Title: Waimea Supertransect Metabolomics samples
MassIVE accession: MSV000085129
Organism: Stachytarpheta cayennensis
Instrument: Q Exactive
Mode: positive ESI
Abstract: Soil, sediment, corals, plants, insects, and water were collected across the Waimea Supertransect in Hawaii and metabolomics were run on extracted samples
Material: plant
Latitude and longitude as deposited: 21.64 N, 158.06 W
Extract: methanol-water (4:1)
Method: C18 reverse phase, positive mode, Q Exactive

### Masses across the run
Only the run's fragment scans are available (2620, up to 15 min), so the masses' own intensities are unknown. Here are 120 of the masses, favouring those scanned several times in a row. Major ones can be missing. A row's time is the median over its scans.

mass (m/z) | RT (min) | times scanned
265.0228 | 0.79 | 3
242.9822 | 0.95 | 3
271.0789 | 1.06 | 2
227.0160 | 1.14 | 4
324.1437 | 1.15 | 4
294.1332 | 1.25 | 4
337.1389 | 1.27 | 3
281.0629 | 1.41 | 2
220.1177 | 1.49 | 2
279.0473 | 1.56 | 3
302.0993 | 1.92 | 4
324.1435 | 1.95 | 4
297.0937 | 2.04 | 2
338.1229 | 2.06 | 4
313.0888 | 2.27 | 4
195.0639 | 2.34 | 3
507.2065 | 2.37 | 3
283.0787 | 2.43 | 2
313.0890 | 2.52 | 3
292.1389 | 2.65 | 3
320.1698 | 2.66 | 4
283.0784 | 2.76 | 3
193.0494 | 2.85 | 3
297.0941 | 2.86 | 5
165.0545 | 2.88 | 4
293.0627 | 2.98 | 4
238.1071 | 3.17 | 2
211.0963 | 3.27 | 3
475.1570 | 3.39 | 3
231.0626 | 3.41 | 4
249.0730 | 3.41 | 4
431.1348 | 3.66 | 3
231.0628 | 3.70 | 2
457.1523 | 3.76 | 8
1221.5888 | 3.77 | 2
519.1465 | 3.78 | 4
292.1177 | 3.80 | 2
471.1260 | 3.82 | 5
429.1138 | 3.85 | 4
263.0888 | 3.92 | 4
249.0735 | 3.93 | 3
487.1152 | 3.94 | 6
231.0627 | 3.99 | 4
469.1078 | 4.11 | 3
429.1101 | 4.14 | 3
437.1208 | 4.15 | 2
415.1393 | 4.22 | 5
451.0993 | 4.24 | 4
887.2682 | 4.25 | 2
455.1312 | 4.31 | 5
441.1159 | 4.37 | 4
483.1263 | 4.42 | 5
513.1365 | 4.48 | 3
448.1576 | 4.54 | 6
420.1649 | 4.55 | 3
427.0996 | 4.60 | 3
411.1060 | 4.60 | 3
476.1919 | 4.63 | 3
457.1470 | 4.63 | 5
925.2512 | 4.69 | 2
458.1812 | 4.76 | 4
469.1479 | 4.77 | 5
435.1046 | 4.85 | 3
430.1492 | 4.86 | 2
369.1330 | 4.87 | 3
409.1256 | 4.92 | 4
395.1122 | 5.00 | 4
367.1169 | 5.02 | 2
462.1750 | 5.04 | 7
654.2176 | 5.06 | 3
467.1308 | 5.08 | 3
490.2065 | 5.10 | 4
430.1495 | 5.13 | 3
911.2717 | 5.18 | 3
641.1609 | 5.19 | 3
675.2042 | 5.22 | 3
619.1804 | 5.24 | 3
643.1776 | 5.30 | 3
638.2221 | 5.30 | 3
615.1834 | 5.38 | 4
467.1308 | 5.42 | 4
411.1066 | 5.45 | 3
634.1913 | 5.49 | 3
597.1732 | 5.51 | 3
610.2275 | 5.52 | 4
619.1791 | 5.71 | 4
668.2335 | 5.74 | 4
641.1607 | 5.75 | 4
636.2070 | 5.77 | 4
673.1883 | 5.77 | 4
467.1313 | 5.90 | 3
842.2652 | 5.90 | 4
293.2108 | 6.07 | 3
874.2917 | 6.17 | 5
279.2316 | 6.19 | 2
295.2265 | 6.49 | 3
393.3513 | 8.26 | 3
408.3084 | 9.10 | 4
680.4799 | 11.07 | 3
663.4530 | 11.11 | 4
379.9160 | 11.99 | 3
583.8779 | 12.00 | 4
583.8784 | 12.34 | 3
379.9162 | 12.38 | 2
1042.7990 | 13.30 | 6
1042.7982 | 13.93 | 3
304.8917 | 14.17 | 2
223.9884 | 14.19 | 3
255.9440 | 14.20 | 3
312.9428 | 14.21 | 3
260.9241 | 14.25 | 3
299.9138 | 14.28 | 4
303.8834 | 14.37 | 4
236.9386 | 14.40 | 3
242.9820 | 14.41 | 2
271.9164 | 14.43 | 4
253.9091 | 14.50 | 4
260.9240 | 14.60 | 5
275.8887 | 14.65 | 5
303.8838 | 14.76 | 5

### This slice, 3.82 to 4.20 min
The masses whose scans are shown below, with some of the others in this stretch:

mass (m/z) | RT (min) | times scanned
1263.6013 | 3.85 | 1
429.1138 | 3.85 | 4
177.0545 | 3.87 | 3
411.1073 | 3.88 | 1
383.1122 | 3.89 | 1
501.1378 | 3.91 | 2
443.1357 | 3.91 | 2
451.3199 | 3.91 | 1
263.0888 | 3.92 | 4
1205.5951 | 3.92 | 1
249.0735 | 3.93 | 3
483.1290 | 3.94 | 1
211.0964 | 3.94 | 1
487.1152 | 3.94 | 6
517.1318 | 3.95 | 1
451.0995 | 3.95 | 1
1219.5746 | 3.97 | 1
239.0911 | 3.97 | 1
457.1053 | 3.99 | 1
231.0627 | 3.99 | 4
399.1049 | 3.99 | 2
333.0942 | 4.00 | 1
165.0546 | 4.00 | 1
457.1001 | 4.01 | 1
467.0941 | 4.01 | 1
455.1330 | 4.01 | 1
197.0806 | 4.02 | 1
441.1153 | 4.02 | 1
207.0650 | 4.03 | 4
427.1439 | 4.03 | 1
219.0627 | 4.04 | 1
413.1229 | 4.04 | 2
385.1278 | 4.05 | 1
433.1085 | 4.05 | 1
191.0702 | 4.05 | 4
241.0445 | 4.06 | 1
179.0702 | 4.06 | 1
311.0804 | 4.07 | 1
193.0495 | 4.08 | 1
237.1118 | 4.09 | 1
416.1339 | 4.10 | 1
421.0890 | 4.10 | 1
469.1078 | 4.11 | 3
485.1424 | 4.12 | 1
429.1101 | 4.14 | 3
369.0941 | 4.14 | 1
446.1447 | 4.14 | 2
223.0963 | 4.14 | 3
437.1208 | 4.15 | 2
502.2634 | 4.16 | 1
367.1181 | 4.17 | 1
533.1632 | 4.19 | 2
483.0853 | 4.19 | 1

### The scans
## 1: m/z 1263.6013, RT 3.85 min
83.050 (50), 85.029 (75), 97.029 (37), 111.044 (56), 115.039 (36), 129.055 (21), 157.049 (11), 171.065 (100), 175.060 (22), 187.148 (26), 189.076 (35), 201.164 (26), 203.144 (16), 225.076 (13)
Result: Ion C60H95O28+, likely [M+H]+ of C60H94O28; structure open.
Peak assignments: 83.050: C5H7O+; 85.029: C4H5O2+; 97.029: C5H5O2+; 111.044: C6H7O2+; 115.039: C5H7O3+; 129.055: C6H9O3+; 157.049: C7H9O4+; 171.065: C8H11O4+; 175.060: C7H11O5+; 187.148: C14H19+; 189.076: C8H13O5+; 201.164: C15H21+; 203.144: C14H19O+; 225.076: C11H13O5+

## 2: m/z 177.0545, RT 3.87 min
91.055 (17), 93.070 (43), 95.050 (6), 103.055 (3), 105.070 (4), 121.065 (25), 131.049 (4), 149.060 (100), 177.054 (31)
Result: The ion is C10H9O3+.
Peak assignments: 91.055: C7H7+ (C3H2O3 lost); 93.070: C7H9+ (C3O3 lost); 95.050: C6H7O+ (C4H2O2 lost); 121.065: C8H9O+ (C2O2 lost); 149.060: C9H9O2+ (CO lost); 177.054: C10H9O3+ precursor

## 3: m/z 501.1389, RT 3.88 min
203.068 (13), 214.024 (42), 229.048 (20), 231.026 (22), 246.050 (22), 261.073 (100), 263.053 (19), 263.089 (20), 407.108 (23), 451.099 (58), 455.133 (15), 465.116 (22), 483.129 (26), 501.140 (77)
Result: The ion is best explained as C19H18FN10O6+.
Peak assignments: 261.073: C10H9N6O3+; 263.053: C9H7N6O4+; 263.089: C10H11N6O3+; 407.108: C17H13N9O4+•; 451.099: C18H13N9O6+•; 455.133: C18H16FN10O4+ (CH2O2 lost); 465.116: C19H15N9O6+•; 483.129: C19H16FN10O5+ (H2O lost); 501.140: C19H18FN10O6+ precursor

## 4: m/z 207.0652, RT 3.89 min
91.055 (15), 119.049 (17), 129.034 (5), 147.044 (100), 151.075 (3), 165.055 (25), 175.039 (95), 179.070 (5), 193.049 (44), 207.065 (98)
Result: The ion is C11H11O4+.
Peak assignments: 91.055: C7H7+; 119.049: C8H7O+ (C3H4O3 lost); 129.034: C9H5O+ (C2H6O3 lost); 147.044: C9H7O2+ (C2H4O2 lost); 165.055: C9H9O3+ (C2H2O lost); 175.039: C10H7O3+ (CH4O lost); 179.070: C10H11O3+ (CO lost); 193.049: C10H9O4+ (CH2 lost); 207.065: C11H11O4+ precursor

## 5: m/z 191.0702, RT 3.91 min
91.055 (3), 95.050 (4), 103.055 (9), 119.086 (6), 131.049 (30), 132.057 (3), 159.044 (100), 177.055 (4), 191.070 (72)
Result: The ion is C11H11O3+. Possibly formed in the source.
Peak assignments: 95.050: C6H7O+ (C5H4O2 lost); 103.055: C8H7+ (C3H4O3 lost); 119.086: C9H11+ (C2O3 lost); 131.049: C9H7O+ (C2H4O2 lost); 159.044: C10H7O2+ (CH4O lost); 177.055: C10H9O3+ (CH2 lost); 191.070: C11H11O3+ precursor

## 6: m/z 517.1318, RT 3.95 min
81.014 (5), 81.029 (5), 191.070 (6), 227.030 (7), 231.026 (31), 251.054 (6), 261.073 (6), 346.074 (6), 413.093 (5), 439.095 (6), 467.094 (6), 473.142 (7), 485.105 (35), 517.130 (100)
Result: Best ion formula, uncertain: C23H26NaO12+. This ion alone may not settle the call.

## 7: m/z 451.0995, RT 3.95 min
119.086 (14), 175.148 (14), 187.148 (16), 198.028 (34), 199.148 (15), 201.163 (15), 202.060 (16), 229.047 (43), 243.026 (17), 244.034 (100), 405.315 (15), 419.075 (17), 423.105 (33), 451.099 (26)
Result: Ion C22H20NaO9+, likely [M+Na]+ of C22H20O9; structure open.
Peak assignments: 119.086: C9H11+; 198.028: C10H7NaO3+•; 202.060: C10H11NaO3+•; 229.047: C11H10NaO4+; 244.034: C11H9NaO5+•; 419.075: C21H16NaO8+ (CH4O lost); 451.099: C22H20NaO9+ precursor

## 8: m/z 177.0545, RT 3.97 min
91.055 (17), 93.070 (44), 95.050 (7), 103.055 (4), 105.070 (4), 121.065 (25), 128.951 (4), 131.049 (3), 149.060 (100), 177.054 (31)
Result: The ion is C10H9O3+.
Peak assignments: 91.055: C7H7+ (C3H2O3 lost); 93.070: C7H9+ (C3O3 lost); 95.050: C6H7O+ (C4H2O2 lost); 105.070: C8H9+ (C2O3 lost); 121.065: C8H9O+ (C2O2 lost); 149.060: C9H9O2+ (CO lost); 177.054: C10H9O3+ precursor

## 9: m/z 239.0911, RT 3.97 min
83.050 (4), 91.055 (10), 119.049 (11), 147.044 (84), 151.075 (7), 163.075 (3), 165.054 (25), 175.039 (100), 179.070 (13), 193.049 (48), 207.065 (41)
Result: The ion is C12H15O5+.
Peak assignments: 91.055: C7H7+; 119.049: C8H7O+; 147.044: C9H7O2+ (C3H8O3 lost); 151.075: C9H11O2+ (C3H4O3 lost); 165.054: C9H9O3+ (C3H6O2 lost); 175.039: C10H7O3+; 179.070: C10H11O3+ (C2H4O2 lost); 193.049: C10H9O4+ (C2H6O lost); 207.065: C11H11O4+ (CH4O lost)

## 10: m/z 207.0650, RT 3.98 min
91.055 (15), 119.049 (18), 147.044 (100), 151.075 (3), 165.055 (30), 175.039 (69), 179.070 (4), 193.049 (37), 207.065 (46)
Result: The ion is C11H11O4+.
Peak assignments: 91.055: C7H7+; 119.049: C8H7O+ (C3H4O3 lost); 147.044: C9H7O2+ (C2H4O2 lost); 165.055: C9H9O3+ (C2H2O lost); 175.039: C10H7O3+ (CH4O lost); 193.049: C10H9O4+ (CH2 lost); 207.065: C11H11O4+ precursor

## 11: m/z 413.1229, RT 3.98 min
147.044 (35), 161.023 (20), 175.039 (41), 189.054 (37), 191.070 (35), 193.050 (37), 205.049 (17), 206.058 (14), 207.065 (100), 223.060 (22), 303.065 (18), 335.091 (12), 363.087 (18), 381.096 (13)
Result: The ion is C22H21O8+.
Peak assignments: 147.044: C9H7O2+; 161.023: C9H5O3+; 175.039: C10H7O3+; 189.054: C11H9O3+; 191.070: C11H11O3+; 193.050: C10H9O4+; 205.049: C11H9O4+; 206.058: C11H10O4+•; 207.065: C11H11O4+; 223.060: C11H11O5+; 335.091: C20H15O5+ (C2H6O3 lost); 363.087: C21H15O6+

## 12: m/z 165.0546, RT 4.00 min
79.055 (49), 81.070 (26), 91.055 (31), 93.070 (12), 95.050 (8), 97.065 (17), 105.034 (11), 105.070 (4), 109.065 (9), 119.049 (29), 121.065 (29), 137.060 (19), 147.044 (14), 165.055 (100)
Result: The ion is C9H9O3+.
Peak assignments: 79.055: C6H7+ (C3H2O3 lost); 81.070: C6H9+ (C3O3 lost); 91.055: C7H7+ (C2H2O3 lost); 93.070: C7H9+ (C2O3 lost); 95.050: C6H7O+ (C3H2O2 lost); 105.034: C7H5O+ (C2H4O2 lost); 109.065: C7H9O+ (C2O2 lost); 119.049: C8H7O+ (CH2O2 lost); 121.065: C8H9O+ (CO2 lost); 137.060: C8H9O2+ (CO lost); 147.044: C9H7O2+ (H2O lost); 165.055: C9H9O3+ precursor

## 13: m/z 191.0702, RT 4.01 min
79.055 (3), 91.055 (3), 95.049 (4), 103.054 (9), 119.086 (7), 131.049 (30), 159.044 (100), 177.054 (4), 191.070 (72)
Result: The ion is C11H11O3+.
Peak assignments: 95.049: C6H7O+ (C5H4O2 lost); 103.054: C8H7+ (C3H4O3 lost); 119.086: C9H11+ (C2O3 lost); 131.049: C9H7O+ (C2H4O2 lost); 159.044: C10H7O2+ (CH4O lost); 191.070: C11H11O3+ precursor

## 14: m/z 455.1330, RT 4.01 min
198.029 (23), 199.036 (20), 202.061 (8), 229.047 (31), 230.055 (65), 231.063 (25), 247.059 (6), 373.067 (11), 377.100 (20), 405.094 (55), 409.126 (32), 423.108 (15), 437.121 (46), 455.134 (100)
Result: Best ion formula, uncertain: C24H23O9+. Possibly formed in the source.

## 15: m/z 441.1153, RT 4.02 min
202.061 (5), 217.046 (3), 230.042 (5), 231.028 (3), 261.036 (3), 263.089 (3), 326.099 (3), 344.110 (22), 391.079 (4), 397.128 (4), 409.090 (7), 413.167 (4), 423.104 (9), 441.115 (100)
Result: Ion C21H22NaO9+, likely [M+Na]+ of C21H22O9; structure open.
Peak assignments: 202.061: C10H11NaO3+•; 230.042: C9H10O7+•; 231.028: C10H8NaO5+; 263.089: C12H16NaO5+; 326.099: C15H18O8+•; 344.110: C15H20O9+•; 409.090: C20H18NaO8+ (CH4O lost); 441.115: C21H22NaO9+ precursor

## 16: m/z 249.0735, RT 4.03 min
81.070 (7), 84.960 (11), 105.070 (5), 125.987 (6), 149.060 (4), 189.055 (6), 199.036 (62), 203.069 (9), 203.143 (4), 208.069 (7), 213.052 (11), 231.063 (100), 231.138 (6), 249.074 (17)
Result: [M+Na]+ of C11H14O5; best candidate, uncertain: Genipin, COC(=O)C1=COC(O)C2C(CO)=CCC12.
Peak assignments: 81.070: C6H9+; 105.070: C8H9+; 189.055: C11H9O3+; 203.069: C10H12NaO3+ (CH2O2 lost); 231.063: C11H12NaO4+ (H2O lost); 249.074: C11H14NaO5+ precursor
Possible structures for C11H14O5 [M+Na]+ (probability): Genipin, COC(=O)C1=COC(O)C2C(CO)=CCC12 (0.56); COC(=O)C1=C2CCC(C)=C2C(O)OC1O (0.07); not listed (0.37)

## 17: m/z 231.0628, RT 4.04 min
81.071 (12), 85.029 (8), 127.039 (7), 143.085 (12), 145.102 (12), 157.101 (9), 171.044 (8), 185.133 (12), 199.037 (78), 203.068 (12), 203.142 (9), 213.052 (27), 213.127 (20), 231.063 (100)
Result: Ion C11H12NaO4+, likely [M+Na]+ of C11H12O4; structure open. A better scan would help confirm this.
Peak assignments: 81.071: C6H9+; 85.029: C4H5O2+; 127.039: C6H7O3+; 171.044: C11H7O2+; 199.037: C10H8NaO3+ (CH4O lost); 203.068: C10H12NaO3+ (CO lost); 213.052: C11H10NaO3+ (H2O lost); 231.063: C11H12NaO4+ precursor

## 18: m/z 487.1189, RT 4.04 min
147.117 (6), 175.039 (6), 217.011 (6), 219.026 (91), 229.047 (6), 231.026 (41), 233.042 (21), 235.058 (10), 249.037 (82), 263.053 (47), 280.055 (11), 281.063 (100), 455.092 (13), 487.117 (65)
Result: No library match. Formula: undetermined. By mass alone: 147.117 C11H15+.

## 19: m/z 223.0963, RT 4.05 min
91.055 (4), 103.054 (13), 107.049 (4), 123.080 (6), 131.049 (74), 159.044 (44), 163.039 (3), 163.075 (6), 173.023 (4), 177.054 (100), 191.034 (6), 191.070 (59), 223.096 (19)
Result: Ion C12H15O4+, likely [M+H]+ of C12H14O4; structure open.
Peak assignments: 103.054: C8H7+; 123.080: C8H11O+; 131.049: C9H7O+ (C3H8O3 lost); 159.044: C10H7O2+; 163.075: C10H11O2+ (C2H4O2 lost); 177.054: C10H9O3+ (C2H6O lost); 191.070: C11H11O3+ (CH4O lost); 223.096: C12H15O4+ precursor
Possible structures for C12H14O4 [M+H]+ (probability): dimethyl 2-benzylpropanedioate, COC(=O)C(Cc1ccccc1)C(=O)OC (0.06); dimethyl 3,3a,6,6a-tetrahydropentalene-1,4-dicarboxylate, COC(=O)C1=CCC2C(C(=O)OC)=CCC12 (0.04); not listed (0.90)

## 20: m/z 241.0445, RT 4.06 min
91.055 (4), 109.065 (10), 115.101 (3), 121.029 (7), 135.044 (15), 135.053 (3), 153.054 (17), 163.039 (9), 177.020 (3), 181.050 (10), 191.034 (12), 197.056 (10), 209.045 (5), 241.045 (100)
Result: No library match. Formula: undetermined. Neutral losses: CO2 to 197.056.

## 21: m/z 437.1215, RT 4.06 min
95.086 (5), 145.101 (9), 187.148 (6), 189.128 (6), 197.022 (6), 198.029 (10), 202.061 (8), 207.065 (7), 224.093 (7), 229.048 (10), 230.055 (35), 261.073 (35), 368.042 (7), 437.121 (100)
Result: The ion is C22H22NaO8+.
Peak assignments: 95.086: C7H11+; 145.101: C11H13+; 187.148: C14H19+; 189.128: C13H17O+; 197.022: C10H6NaO3+; 198.029: C10H7NaO3+•; 202.061: C10H11NaO3+•; 207.065: C11H11O4+; 229.048: C11H10NaO4+; 230.055: C11H11NaO4+•; 437.121: C22H22NaO8+ precursor

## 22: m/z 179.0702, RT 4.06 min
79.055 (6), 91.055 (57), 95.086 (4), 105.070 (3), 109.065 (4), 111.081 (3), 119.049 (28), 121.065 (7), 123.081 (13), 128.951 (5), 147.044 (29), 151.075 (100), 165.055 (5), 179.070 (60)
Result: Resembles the [M+H-H2O]+ spectrum of IsoFerulic acid (COc1ccc(C=CC(=O)O)cc1O, m/z 177.0546); the precursor differs by +H2. Ion formula C10H11O3+. The link is tentative.
Peak assignments: 79.055: C6H7+; 91.055: C7H7+ (C3H4O3 lost); 95.086: C7H11+ (C3O3 lost); 105.070: C8H9+ (C2H2O3 lost); 109.065: C7H9O+ (C3H2O2 lost); 119.049: C8H7O+ (C2H4O2 lost); 121.065: C8H9O+ (C2H2O2 lost); 123.081: C8H11O+ (C2O2 lost); 147.044: C9H7O2+ (CH4O lost); 151.075: C9H11O2+ (CO lost); 165.055: C9H9O3+ (CH2 lost); 179.070: C10H11O3+ precursor

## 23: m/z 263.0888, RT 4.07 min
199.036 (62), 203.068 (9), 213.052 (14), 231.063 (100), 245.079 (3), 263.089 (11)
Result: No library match. Tentative formulas, best first: C12H16NaO5+, score 0.52. Top candidate: [M+Na]+ of C12H16O5. Under C12H16NaO5+: peaks explained: 231.063 C11H12NaO4+, 203.068 C10H12NaO3+. Neutral losses: CH4O to 231.063.

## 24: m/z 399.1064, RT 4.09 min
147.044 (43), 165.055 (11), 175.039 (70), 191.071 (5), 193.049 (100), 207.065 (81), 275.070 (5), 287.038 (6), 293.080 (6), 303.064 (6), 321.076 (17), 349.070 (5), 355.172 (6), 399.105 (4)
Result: Best ion formula, uncertain: C21H19O8+.
Peak assignments: 147.044: C9H7O2+; 165.055: C9H9O3+; 175.039: C10H7O3+; 191.071: C11H11O3+; 193.049: C10H9O4+; 207.065: C11H11O4+; 275.070: C18H11O3+; 321.076: C19H13O5+ (C2H6O3 lost); 399.105: C21H19O8+ precursor

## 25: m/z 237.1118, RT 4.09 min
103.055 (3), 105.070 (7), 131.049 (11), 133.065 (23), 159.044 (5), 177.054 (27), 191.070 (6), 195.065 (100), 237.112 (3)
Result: Ion C13H17O4+, likely [M+H]+ of C13H16O4; structure open.
Peak assignments: 105.070: C8H9+; 131.049: C9H7O+; 133.065: C9H9O+; 159.044: C10H7O2+; 177.054: C10H9O3+ (C3H8O lost); 191.070: C11H11O3+ (C2H6O lost); 195.065: C10H11O4+ (C3H6 lost); 237.112: C13H17O4+ precursor

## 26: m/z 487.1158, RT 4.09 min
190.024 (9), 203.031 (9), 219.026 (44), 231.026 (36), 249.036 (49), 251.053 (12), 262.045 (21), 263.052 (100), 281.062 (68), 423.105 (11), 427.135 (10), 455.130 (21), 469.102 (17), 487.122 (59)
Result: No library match. Formula: undetermined.

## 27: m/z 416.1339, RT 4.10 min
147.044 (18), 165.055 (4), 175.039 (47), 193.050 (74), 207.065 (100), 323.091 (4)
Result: The ion is C21H22NO8+.
Peak assignments: 147.044: C9H7O2+; 175.039: C10H7O3+; 193.050: C10H9O4+; 207.065: C11H11O4+

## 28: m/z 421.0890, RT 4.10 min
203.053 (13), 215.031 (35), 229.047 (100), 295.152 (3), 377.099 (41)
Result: Best ion formula, uncertain: C21H18NaO8+. This ion alone may not settle the call.
Peak assignments: 215.031: C10H8NaO4+; 229.047: C11H10NaO4+

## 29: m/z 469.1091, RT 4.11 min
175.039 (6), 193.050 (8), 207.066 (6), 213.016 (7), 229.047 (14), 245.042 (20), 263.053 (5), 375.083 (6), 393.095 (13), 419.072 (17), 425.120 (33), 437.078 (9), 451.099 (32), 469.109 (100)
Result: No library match. Formula: undetermined. Neutral losses: H2O to 451.099, CO2 to 425.120.

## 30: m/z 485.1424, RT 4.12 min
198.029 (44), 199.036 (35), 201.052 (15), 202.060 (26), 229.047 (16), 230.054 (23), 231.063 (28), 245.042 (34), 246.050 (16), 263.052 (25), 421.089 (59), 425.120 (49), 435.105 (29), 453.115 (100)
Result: Ion C23H26NaO10+, likely [M+Na]+ of C23H26O10; structure open. A better scan would help confirm this.
Peak assignments: 198.029: C10H7NaO3+•; 199.036: C10H8NaO3+; 201.052: C10H10NaO3+; 202.060: C10H11NaO3+•; 229.047: C11H10NaO4+; 230.054: C11H11NaO4+•; 231.063: C11H12NaO4+; 245.042: C11H10NaO5+; 246.050: C11H11NaO5+•; 263.052: C11H12NaO6+; 425.120: C21H22NaO8+ (C2H4O2 lost)

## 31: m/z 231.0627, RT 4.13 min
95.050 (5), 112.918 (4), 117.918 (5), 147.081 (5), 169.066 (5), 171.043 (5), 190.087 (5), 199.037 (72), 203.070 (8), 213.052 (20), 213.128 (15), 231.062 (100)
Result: Ion C11H12NaO4+, likely [M+Na]+ of C11H12O4; structure open. A better scan would help confirm this.
Peak assignments: 95.050: C6H7O+; 147.081: C10H11O+ (CHNaO3 lost); 199.037: C10H8NaO3+ (CH4O lost); 213.052: C11H10NaO3+ (H2O lost); 231.062: C11H12NaO4+ precursor

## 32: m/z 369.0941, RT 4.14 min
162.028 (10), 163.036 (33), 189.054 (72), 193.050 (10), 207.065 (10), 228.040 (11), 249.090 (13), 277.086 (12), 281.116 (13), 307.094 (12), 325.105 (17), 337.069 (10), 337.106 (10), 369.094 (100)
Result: Ion C18H18NaO7+, likely [M+Na]+ of C18H18O7; structure open.
Peak assignments: 162.028: C7H7NaO3+•; 163.036: C7H8NaO3+; 189.054: C11H9O3+; 193.050: C10H9O4+; 207.065: C11H11O4+; 228.040: C11H9NaO4+•; 277.086: C18H13O3+; 281.116: C16H18NaO3+ (C2O4 lost); 307.094: C17H16NaO4+ (CH2O3 lost); 325.105: C17H18NaO5+ (CO2 lost); 337.069: C17H14NaO6+ (CH4O lost); 369.094: C18H18NaO7+ precursor

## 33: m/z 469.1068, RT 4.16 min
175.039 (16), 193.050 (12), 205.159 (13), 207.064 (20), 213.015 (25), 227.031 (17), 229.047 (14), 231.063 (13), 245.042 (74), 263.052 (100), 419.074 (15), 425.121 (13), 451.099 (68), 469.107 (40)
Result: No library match. Formula: undetermined. Neutral losses: H2O to 451.099.

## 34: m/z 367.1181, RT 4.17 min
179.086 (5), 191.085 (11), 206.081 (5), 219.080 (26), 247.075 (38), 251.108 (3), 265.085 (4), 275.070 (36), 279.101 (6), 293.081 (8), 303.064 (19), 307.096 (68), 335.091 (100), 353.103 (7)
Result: The ion is C21H19O6+.

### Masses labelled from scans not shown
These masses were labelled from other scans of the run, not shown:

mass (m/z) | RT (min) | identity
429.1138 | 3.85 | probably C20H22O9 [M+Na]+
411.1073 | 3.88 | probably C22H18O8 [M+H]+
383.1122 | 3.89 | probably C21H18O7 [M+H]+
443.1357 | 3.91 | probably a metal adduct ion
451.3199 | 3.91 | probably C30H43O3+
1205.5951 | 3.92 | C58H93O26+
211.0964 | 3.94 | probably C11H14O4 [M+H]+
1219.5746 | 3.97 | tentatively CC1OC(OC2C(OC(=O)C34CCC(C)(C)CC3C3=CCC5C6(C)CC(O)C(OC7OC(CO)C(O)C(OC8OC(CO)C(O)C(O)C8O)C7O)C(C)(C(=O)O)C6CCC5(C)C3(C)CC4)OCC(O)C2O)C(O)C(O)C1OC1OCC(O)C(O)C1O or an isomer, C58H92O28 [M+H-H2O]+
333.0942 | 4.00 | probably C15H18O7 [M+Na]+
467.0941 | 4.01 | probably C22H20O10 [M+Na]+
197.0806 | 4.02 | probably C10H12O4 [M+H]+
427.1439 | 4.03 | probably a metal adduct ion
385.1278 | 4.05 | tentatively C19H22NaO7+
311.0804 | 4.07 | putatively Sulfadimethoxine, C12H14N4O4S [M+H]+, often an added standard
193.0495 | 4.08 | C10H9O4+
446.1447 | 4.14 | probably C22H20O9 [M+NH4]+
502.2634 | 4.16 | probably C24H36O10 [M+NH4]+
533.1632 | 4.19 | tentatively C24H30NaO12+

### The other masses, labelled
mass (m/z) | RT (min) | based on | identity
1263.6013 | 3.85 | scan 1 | probably C60H94O28 [M+H]+
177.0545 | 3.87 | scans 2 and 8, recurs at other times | C10H9O3+ (perhaps background, or a peak's tail)
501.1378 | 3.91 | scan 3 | C19H18FN10O6+
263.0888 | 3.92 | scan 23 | unknown
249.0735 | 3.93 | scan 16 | tentatively Genipin, C11H14O5 [M+Na]+
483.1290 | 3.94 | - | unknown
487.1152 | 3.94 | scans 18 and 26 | unknown
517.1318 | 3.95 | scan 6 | tentatively C23H26NaO12+
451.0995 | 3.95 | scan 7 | probably C22H20O9 [M+Na]+
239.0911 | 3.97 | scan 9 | C12H15O5+
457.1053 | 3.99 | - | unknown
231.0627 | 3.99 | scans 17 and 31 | probably C11H12O4 [M+Na]+
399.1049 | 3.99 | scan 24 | tentatively C21H19O8+
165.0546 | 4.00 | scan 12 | C9H9O3+
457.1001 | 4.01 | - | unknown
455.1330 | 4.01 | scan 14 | tentatively C24H23O9+
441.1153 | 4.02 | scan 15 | probably C21H22O9 [M+Na]+
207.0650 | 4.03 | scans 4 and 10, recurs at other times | C11H11O4+ (perhaps background, or a peak's tail)
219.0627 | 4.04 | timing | probably [M+Na]+ of the molecule that gives 197.0806 (C10H12O4)
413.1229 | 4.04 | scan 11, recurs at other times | C22H21O8+ (perhaps background, or a peak's tail)
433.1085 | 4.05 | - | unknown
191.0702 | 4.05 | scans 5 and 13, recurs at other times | C11H11O3+ (perhaps background, or a peak's tail)
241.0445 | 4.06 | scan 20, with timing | probably [M+2Na-H]+ of the molecule that gives 197.0806 (C10H12O4)
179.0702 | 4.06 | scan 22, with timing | probably [M+H-H2O]+ of the molecule that gives 197.0806 (C10H12O4)
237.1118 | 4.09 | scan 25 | probably C13H16O4 [M+H]+
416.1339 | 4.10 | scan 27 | C21H22NO8+
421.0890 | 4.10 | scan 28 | tentatively C21H18NaO8+
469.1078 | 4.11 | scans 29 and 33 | unknown
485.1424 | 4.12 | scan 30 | probably C23H26O10 [M+Na]+
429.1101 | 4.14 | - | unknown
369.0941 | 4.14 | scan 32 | probably C18H18O7 [M+Na]+
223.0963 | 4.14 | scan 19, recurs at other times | probably C12H14O4 [M+H]+ (perhaps background, or a peak's tail)
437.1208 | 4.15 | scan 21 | C22H22NaO8+
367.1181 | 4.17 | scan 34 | probably C21H19O6+
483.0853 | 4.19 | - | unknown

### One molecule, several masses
- At 4.02 min, 4 masses probably come from one molecule, C10H12O4: 197.0806 [M+H]+, 219.0627 [M+Na]+, 179.0702 [M+H-H2O]+ and 241.0445 [M+2Na-H]+.